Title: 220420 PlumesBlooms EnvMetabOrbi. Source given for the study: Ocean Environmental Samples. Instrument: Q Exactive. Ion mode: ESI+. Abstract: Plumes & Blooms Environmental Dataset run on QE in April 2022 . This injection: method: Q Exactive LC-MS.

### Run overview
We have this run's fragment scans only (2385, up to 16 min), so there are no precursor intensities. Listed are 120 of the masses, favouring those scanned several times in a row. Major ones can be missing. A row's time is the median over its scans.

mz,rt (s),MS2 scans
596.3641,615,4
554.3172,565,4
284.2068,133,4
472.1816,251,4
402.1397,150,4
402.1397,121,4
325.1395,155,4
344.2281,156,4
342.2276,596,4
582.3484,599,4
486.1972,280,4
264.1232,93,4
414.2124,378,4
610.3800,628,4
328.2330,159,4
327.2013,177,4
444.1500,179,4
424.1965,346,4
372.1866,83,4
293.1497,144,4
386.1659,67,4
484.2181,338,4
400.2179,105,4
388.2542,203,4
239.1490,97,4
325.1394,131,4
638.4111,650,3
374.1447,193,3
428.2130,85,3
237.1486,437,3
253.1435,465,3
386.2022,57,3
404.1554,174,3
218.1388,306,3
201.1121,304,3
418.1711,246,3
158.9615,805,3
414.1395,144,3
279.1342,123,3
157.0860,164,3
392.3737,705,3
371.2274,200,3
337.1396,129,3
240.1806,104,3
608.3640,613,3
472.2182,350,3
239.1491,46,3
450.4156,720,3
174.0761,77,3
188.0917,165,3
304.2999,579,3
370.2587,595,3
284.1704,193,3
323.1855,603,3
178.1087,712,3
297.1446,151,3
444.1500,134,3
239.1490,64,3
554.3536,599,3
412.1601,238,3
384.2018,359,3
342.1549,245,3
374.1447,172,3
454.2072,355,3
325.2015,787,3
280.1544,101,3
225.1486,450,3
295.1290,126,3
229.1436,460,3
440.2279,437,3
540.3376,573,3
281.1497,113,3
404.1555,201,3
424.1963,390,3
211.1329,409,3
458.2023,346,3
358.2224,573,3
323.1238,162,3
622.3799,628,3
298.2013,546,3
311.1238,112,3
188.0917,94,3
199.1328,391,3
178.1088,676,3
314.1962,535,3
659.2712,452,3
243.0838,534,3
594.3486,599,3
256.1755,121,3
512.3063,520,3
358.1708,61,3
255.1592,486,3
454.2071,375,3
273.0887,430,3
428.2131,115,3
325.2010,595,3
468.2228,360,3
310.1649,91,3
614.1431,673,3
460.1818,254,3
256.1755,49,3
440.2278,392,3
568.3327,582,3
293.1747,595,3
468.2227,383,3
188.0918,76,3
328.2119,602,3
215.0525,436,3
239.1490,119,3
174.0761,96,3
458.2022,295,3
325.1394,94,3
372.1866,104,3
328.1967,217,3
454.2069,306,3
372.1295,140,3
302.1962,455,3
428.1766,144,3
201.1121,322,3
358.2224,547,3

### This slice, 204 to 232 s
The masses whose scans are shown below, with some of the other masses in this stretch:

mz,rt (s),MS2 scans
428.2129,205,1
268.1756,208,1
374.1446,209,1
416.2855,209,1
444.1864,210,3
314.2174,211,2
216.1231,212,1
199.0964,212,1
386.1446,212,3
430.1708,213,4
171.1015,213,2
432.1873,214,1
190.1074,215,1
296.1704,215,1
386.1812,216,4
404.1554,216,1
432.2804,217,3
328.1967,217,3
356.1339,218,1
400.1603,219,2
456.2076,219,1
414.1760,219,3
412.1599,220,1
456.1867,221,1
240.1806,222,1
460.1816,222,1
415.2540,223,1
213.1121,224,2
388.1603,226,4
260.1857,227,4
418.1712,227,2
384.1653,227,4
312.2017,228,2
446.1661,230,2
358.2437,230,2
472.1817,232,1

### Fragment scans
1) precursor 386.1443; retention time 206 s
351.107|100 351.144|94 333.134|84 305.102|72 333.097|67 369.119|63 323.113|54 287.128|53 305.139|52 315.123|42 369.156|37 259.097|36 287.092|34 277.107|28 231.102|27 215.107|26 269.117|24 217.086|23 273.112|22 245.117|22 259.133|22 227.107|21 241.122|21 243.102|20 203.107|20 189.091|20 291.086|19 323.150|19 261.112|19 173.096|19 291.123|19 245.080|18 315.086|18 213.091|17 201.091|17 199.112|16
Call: Likely formula C17H20O9 ([M+NH4]+, ion C17H24NO9+).
Fragment ions: 173.096: C12H13O+; 189.091: C12H13O2+; 199.112: C14H15O+; 201.091: C13H13O2+; 203.107: C13H15O2+; 213.091: C14H13O2+; 215.107: C14H15O2+; 217.086: C13H13O3+; 227.107: C15H15O2+; 231.102: C14H15O3+; 241.122: C16H17O2+; 243.102: C15H15O3+; 245.080: C14H13O4+; 245.117: C15H17O3+; 259.097: C15H15O4+; 259.133: C16H19O3+; 261.112: C15H17O4+; 273.112: C16H17O4+; 277.107: C15H17O5+; 287.092: C16H15O5+; 291.086: C15H15O6+; 291.123: C16H19O5+; 305.102: C16H17O6+; 315.086: C17H15O6+; 323.113: C16H19O7+; 333.097: C17H17O7+; 351.107: C17H19O8+; 369.119: C17H21O9+

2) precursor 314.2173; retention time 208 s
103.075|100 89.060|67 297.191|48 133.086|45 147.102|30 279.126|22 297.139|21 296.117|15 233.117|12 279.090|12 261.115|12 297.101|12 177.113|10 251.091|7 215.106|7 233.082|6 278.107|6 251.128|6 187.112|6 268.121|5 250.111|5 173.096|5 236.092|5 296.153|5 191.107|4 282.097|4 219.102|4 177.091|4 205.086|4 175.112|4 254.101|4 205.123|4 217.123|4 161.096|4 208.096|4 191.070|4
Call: Likely formula C13H28O7 ([M+NH4]+, ion C13H32NO7+).
Fragment ions: 89.060: C4H9O2+; 103.075: C5H11O2+; 133.086: C6H13O3+; 147.102: C7H15O3+; 297.191: C13H29O7+
Candidates for C13H28O7 [M+NH4]+, with the chance of each: hexaethylene glycol monomethyl ether, COCCOCCOCCOCCOCCOCCO: 46%; not listed: 54%

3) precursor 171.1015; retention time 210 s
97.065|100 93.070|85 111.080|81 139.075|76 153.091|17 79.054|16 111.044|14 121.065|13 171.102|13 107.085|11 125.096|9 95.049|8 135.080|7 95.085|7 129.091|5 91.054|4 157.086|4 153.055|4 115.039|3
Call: Likely formula C9H14O3 ([M+H]+, ion C9H15O3+).
Fragment ions: 79.054: C6H7+; 91.054: C7H7+; 93.070: C7H9+; 95.049: C6H7O+; 95.085: C7H11+; 97.065: C6H9O+; 107.085: C8H11+; 111.044: C6H7O2+; 111.080: C7H11O+; 121.065: C8H9O+; 125.096: C8H13O+; 129.091: C7H13O2+; 135.080: C9H11O+; 139.075: C8H11O2+; 153.091: C9H13O2+; 171.102: precursor

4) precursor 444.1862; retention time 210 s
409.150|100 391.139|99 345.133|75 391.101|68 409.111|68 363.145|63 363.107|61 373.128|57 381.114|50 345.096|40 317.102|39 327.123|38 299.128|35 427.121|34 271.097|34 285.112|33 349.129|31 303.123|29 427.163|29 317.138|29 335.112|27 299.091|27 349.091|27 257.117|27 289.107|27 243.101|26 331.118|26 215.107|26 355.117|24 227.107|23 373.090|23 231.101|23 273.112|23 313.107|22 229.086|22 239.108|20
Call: Likely formula C20H26O10 ([M+NH4]+, ion C20H30NO10+).
Fragment ions: 215.107: C14H15O2+; 227.107: C15H15O2+; 229.086: C14H13O3+; 231.101: C14H15O3+; 243.101: C15H15O3+; 285.112: C17H17O4+; 299.091: C17H15O5+; 299.128: C18H19O4+; 303.123: C17H19O5+; 313.107: C18H17O5+; 317.102: C17H17O6+; 317.138: C18H21O5+; 327.123: C19H19O5+; 331.118: C18H19O6+; 335.112: C17H19O7+; 345.096: C18H17O7+; 345.133: C19H21O6+; 349.091: C17H17O8+; 349.129: C18H21O7+; 355.117: C20H19O6+; 363.145: C19H23O7+; 373.128: C20H21O7+; 391.139: C20H23O8+; 409.150: C20H25O9+

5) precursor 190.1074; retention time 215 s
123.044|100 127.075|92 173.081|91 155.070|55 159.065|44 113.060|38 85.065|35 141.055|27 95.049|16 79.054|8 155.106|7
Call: Likely formula C8H12O4 ([M+NH4]+, ion C8H16NO4+).
Fragment ions: 79.054: C6H7+; 85.065: C5H9O+; 95.049: C6H7O+; 113.060: C6H9O2+; 123.044: C7H7O2+; 127.075: C7H11O2+; 141.055: C7H9O3+; 155.070: C8H11O3+; 159.065: C7H11O4+; 173.081: C8H13O4+
Candidates for C8H12O4 [M+NH4]+, with the chance of each: methyl 5,5-dimethyl-2-oxooxolane-3-carboxylate, COC(=O)C1CC(C)(C)OC1=O: 13%; methyl (2R,3R)-2,3-dimethyl-5-oxooxolane-2-carboxylate, COC(=O)C1(C)OC(=O)CC1C: 3%; not listed: 84%

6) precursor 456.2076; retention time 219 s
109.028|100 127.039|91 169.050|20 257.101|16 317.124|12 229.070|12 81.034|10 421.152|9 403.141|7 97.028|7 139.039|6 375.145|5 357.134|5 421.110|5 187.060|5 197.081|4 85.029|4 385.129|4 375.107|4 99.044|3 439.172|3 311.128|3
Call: Tentatively CCC(=O)OC1C(OCC(O)C(O)CO)OC(COC(C)=O)C(O)C1OC(=O)CC or a related isomer (C18H30O12, [M+NH4]+). Class: Saccharolipids.
Fragment ions: 81.034: C5H5O+; 85.029: C4H5O2+; 97.028: C5H5O2+; 109.028: C6H5O2+; 127.039: C6H7O3+; 139.039: C7H7O3+; 169.050: C8H9O4+; 187.060: C8H11O5+; 197.081: C10H13O4+; 229.070: C10H13O6+

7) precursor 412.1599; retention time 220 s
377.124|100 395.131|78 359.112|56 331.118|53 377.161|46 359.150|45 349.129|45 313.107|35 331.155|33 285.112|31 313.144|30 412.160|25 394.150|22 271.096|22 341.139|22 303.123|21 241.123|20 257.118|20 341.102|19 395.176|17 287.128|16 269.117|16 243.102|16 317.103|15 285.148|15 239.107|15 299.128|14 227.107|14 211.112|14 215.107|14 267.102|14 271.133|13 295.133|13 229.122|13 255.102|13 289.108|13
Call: Composition C19H26NO9+; not identified further.
Fragment ions: 211.112: C15H15O+; 215.107: C14H15O2+; 227.107: C15H15O2+; 229.122: C15H17O2+; 239.107: C16H15O2+; 241.123: C16H17O2+; 243.102: C15H15O3+; 255.102: C16H15O3+; 257.118: C16H17O3+; 267.102: C17H15O3+; 269.117: C17H17O3+; 271.096: C16H15O4+; 271.133: C17H19O3+; 285.112: C17H17O4+; 285.148: C18H21O3+; 287.128: C17H19O4+; 289.108: C16H17O5+; 299.128: C18H19O4+; 303.123: C17H19O5+; 313.107: C18H17O5+; 317.103: C17H17O6+; 331.118: C18H19O6+; 341.102: C19H17O6+; 349.129: C18H21O7+; 359.112: C19H19O7+; 377.124: C19H21O8+; 394.150: C19H24NO8+; 412.160: precursor

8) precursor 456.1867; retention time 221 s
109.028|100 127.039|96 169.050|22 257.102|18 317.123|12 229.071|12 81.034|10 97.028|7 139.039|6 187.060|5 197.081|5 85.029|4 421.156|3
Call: Likely formula C21H26O10 ([M+NH4]+, ion C21H30NO10+).
Fragment ions: 81.034: C5H5O+; 97.028: C5H5O2+; 109.028: C6H5O2+; 127.039: C6H7O3+; 139.039: C7H7O3+; 169.050: C8H9O4+; 187.060: C8H11O5+; 197.081: C10H13O4+; 229.071: C10H13O6+; 257.102: C12H17O6+; 317.123: C14H21O8+

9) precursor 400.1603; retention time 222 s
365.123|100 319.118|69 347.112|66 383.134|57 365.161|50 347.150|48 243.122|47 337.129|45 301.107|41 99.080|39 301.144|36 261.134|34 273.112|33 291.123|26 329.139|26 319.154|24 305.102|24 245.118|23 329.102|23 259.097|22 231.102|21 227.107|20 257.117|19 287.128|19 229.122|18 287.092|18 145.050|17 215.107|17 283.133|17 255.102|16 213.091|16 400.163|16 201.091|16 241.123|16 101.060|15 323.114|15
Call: Likely formula C18H22O9 ([M+NH4]+, ion C18H26NO9+).
Fragment ions: 99.080: C6H11O+; 101.060: C5H9O2+; 145.050: C6H9O4+; 201.091: C13H13O2+; 213.091: C14H13O2+; 215.107: C14H15O2+; 227.107: C15H15O2+; 229.122: C15H17O2+; 231.102: C14H15O3+; 241.123: C16H17O2+; 243.122: C12H19O5+; 245.118: C15H17O3+; 255.102: C16H15O3+; 257.117: C16H17O3+; 259.097: C15H15O4+; 261.134: C12H21O6+; 273.112: C16H17O4+; 287.092: C16H15O5+; 287.128: C17H19O4+; 291.123: C16H19O5+; 301.107: C17H17O5+; 305.102: C16H17O6+; 319.118: C17H19O6+; 323.114: C16H19O7+; 329.102: C18H17O6+; 337.129: C17H21O7+; 347.112: C18H19O7+; 365.123: C18H21O8+; 383.134: C18H23O9+; 400.163: precursor

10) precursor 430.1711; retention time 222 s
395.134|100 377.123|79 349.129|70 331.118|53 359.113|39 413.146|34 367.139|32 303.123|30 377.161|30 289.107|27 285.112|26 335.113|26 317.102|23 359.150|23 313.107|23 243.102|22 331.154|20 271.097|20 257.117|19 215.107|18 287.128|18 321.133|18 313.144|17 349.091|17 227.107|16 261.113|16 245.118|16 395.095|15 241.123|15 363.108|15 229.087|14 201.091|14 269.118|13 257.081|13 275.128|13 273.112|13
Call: Likely formula C19H24O10 ([M+NH4]+, ion C19H28NO10+).
Fragment ions: 201.091: C13H13O2+; 215.107: C14H15O2+; 227.107: C15H15O2+; 229.087: C14H13O3+; 241.123: C16H17O2+; 245.118: C15H17O3+; 257.117: C16H17O3+; 261.113: C15H17O4+; 269.118: C17H17O3+; 271.097: C16H15O4+; 273.112: C16H17O4+; 275.128: C16H19O4+; 285.112: C17H17O4+; 287.128: C17H19O4+; 289.107: C16H17O5+; 303.123: C17H19O5+; 313.107: C18H17O5+; 317.102: C17H17O6+; 321.133: C17H21O6+; 331.118: C18H19O6+; 335.113: C17H19O7+; 349.091: C17H17O8+; 349.129: C18H21O7+; 359.113: C19H19O7+; 363.108: C18H19O8+; 367.139: C18H23O8+; 377.123: C19H21O8+; 395.134: C19H23O9+; 413.146: C19H25O10+

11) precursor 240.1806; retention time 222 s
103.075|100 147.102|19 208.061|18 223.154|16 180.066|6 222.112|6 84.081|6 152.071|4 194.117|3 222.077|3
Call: Best structure, with high confidence: Tetraglyme, COCCOCCOCCOCCOC (C10H22O5, [M+NH4]+). Class: Organooxygen compounds.
Fragment ions: 103.075: C5H11O2+; 147.102: C7H15O3+; 223.154: C10H23O5+
Candidates for C10H22O5 [M+NH4]+, with the chance of each: Tetraglyme, COCCOCCOCCOCCOC: 92%; not listed: 8%

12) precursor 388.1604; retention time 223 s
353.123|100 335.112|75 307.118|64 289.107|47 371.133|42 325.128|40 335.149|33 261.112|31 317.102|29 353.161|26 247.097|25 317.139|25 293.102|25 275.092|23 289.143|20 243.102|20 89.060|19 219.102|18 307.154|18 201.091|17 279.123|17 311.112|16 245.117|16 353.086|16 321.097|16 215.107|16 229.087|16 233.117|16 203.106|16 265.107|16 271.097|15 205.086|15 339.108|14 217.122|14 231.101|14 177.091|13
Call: Likely formula C17H22O9 ([M+NH4]+, ion C17H26NO9+). Class: Prenol lipids.
Fragment ions: 89.060: C4H9O2+; 177.091: C11H13O2+; 201.091: C13H13O2+; 203.106: C13H15O2+; 205.086: C12H13O3+; 215.107: C14H15O2+; 217.122: C14H17O2+; 219.102: C13H15O3+; 229.087: C14H13O3+; 231.101: C14H15O3+; 233.117: C14H17O3+; 243.102: C15H15O3+; 245.117: C15H17O3+; 247.097: C14H15O4+; 261.112: C15H17O4+; 265.107: C14H17O5+; 271.097: C16H15O4+; 275.092: C15H15O5+; 279.123: C15H19O5+; 289.107: C16H17O5+; 293.102: C15H17O6+; 307.118: C16H19O6+; 311.112: C15H19O7+; 317.102: C17H17O6+; 321.097: C16H17O7+; 325.128: C16H21O7+; 335.112: C17H19O7+; 339.108: C16H19O8+; 353.123: C17H21O8+; 371.133: C17H23O9+

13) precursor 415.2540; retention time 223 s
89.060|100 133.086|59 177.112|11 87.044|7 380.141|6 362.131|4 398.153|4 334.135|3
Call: Level 3: C18H38O10 | [M+H]+ | Nonaethylene glycol or isomer | OCCOCCOCCOCCOCCOCCOCCOCCOCCO.
Fragment ions: 87.044: C4H7O2+; 89.060: C4H9O2+; 133.086: C6H13O3+; 177.112: C8H17O4+

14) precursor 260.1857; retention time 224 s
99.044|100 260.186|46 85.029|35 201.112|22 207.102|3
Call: Composition C13H26NO4+; not identified further.
Fragment ions: 85.029: C4H5O2+; 99.044: C5H7O2+; 201.112: C10H17O4+; 260.186: precursor

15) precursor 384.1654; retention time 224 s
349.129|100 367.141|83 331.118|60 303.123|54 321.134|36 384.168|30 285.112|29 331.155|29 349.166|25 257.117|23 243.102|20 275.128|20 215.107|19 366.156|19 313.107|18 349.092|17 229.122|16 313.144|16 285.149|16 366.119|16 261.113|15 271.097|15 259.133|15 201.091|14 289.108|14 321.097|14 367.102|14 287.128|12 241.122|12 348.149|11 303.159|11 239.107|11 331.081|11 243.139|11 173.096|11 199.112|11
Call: Likely formula C18H22O8 ([M+NH4]+, ion C18H26NO8+).
Fragment ions: 173.096: C12H13O+; 199.112: C14H15O+; 201.091: C13H13O2+; 215.107: C14H15O2+; 229.122: C15H17O2+; 239.107: C16H15O2+; 241.122: C16H17O2+; 243.102: C15H15O3+; 243.139: C16H19O2+; 257.117: C16H17O3+; 259.133: C16H19O3+; 261.113: C15H17O4+; 271.097: C16H15O4+; 275.128: C16H19O4+; 285.112: C17H17O4+; 287.128: C17H19O4+; 289.108: C16H17O5+; 303.123: C17H19O5+; 313.107: C18H17O5+; 321.097: C16H17O7+; 321.134: C17H21O6+; 331.118: C18H19O6+; 349.129: C18H21O7+; 366.156: C18H24NO7+; 384.168: precursor

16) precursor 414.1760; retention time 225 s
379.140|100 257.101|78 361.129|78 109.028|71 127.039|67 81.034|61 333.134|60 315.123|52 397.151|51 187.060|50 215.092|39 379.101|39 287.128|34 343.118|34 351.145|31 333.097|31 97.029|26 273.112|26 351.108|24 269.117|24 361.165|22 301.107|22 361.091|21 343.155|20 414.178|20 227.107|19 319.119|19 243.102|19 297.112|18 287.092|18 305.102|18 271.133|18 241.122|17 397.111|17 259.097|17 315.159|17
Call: Likely formula C19H24O9 ([M+NH4]+, ion C19H28NO9+).
Fragment ions: 81.034: C5H5O+; 97.029: C5H5O2+; 109.028: C6H5O2+; 127.039: C6H7O3+; 187.060: C8H11O5+; 215.092: C10H15O5+; 227.107: C15H15O2+; 241.122: C16H17O2+; 257.101: C12H17O6+; 269.117: C17H17O3+; 271.133: C17H19O3+; 273.112: C16H17O4+; 287.092: C16H15O5+; 287.128: C17H19O4+; 297.112: C18H17O4+; 301.107: C17H17O5+; 305.102: C16H17O6+; 315.123: C18H19O5+; 319.119: C17H19O6+; 333.097: C17H17O7+; 333.134: C18H21O6+; 343.118: C19H19O6+; 351.108: C17H19O8+; 351.145: C18H23O7+; 361.129: C19H21O7+; 379.140: C19H23O8+; 397.151: C19H25O9+; 414.178: precursor

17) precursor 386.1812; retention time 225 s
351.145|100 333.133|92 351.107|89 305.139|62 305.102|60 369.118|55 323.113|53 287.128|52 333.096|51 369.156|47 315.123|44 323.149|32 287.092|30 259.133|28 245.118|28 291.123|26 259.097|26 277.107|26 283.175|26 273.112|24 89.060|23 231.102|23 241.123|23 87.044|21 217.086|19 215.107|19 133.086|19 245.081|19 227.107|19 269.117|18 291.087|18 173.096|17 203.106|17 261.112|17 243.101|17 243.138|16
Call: Likely formula C18H24O8 ([M+NH4]+, ion C18H28NO8+).
Fragment ions: 87.044: C4H7O2+; 89.060: C4H9O2+; 133.086: C6H13O3+; 173.096: C12H13O+; 203.106: C13H15O2+; 227.107: C15H15O2+; 241.123: C16H17O2+; 243.101: C15H15O3+; 243.138: C16H19O2+; 245.118: C15H17O3+; 259.097: C15H15O4+; 259.133: C16H19O3+; 261.112: C15H17O4+; 269.117: C17H17O3+; 273.112: C16H17O4+; 277.107: C15H17O5+; 287.092: C16H15O5+; 287.128: C17H19O4+; 291.087: C15H15O6+; 291.123: C16H19O5+; 305.102: C16H17O6+; 305.139: C17H21O5+; 315.123: C18H19O5+; 323.113: C16H19O7+; 323.149: C17H23O6+; 333.133: C18H21O6+; 351.145: C18H23O7+

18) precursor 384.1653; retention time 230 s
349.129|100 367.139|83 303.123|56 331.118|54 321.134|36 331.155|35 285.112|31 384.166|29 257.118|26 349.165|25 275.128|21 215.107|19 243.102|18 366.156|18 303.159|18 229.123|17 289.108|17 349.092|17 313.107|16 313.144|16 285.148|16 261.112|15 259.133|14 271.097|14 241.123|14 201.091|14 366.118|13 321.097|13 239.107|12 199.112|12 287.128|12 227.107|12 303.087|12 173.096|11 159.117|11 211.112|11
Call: Composition C18H26NO8+; not identified further.
Fragment ions: 159.117: C12H15+; 173.096: C12H13O+; 199.112: C14H15O+; 201.091: C13H13O2+; 211.112: C15H15O+; 215.107: C14H15O2+; 227.107: C15H15O2+; 229.123: C15H17O2+; 239.107: C16H15O2+; 241.123: C16H17O2+; 243.102: C15H15O3+; 257.118: C16H17O3+; 259.133: C16H19O3+; 261.112: C15H17O4+; 271.097: C16H15O4+; 275.128: C16H19O4+; 285.112: C17H17O4+; 287.128: C17H19O4+; 289.108: C16H17O5+; 303.087: C16H15O6+; 303.123: C17H19O5+; 313.107: C18H17O5+; 321.097: C16H17O7+; 321.134: C17H21O6+; 331.118: C18H19O6+; 349.129: C18H21O7+; 366.156: C18H24NO7+; 367.139: C18H23O8+; 384.166: precursor

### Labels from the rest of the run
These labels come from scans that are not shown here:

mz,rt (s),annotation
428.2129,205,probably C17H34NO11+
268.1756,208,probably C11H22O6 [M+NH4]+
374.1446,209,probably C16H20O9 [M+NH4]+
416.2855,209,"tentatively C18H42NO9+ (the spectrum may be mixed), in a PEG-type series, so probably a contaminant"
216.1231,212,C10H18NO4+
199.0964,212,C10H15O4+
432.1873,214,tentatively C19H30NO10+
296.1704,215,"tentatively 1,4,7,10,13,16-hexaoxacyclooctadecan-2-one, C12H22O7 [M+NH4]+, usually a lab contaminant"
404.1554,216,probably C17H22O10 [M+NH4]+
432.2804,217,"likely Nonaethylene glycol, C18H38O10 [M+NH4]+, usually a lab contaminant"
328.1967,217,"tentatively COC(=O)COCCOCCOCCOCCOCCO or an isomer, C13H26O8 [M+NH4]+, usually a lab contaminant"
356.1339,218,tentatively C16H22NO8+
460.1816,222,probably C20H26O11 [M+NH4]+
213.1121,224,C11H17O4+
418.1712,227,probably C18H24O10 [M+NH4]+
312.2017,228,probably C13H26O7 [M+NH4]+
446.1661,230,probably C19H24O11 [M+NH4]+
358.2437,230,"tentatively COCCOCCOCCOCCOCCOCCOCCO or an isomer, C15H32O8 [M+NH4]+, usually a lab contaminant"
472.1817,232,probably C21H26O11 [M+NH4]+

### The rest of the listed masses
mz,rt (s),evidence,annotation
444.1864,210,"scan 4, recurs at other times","probably C20H26O10 [M+NH4]+ (perhaps background, or a peak's tail)"
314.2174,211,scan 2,"probably C13H28O7 [M+NH4]+, in a PEG-type series, so probably a contaminant"
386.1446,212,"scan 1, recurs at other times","probably C17H20O9 [M+NH4]+ (perhaps background, or a peak's tail)"
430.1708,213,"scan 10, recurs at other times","probably C19H24O10 [M+NH4]+ (perhaps background, or a peak's tail)"
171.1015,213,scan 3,probably C9H14O3 [M+H]+
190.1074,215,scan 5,probably C8H12O4 [M+NH4]+
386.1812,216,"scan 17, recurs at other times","probably C18H24O8 [M+NH4]+ (perhaps background, or a peak's tail)"
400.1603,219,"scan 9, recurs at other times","probably C18H22O9 [M+NH4]+ (perhaps background, or a peak's tail)"
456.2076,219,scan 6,"tentatively CCC(=O)OC1C(OCC(O)C(O)CO)OC(COC(C)=O)C(O)C1OC(=O)CC or an isomer, C18H30O12 [M+NH4]+"
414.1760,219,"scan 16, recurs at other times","probably C19H24O9 [M+NH4]+ (perhaps background, or a peak's tail)"
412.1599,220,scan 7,C19H26NO9+
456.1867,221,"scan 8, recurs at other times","probably C21H26O10 [M+NH4]+ (perhaps background, or a peak's tail)"
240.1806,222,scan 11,"Tetraglyme, C10H22O5 [M+NH4]+, usually a lab contaminant"
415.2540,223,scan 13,"tentatively Nonaethylene glycol or an isomer, C18H38O10 [M+H]+, usually a lab contaminant"
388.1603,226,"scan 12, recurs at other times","probably C17H22O9 [M+NH4]+ (perhaps background, or a peak's tail)"
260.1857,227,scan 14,C13H26NO4+
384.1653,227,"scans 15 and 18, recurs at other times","probably C18H22O8 [M+NH4]+ (perhaps background, or a peak's tail)"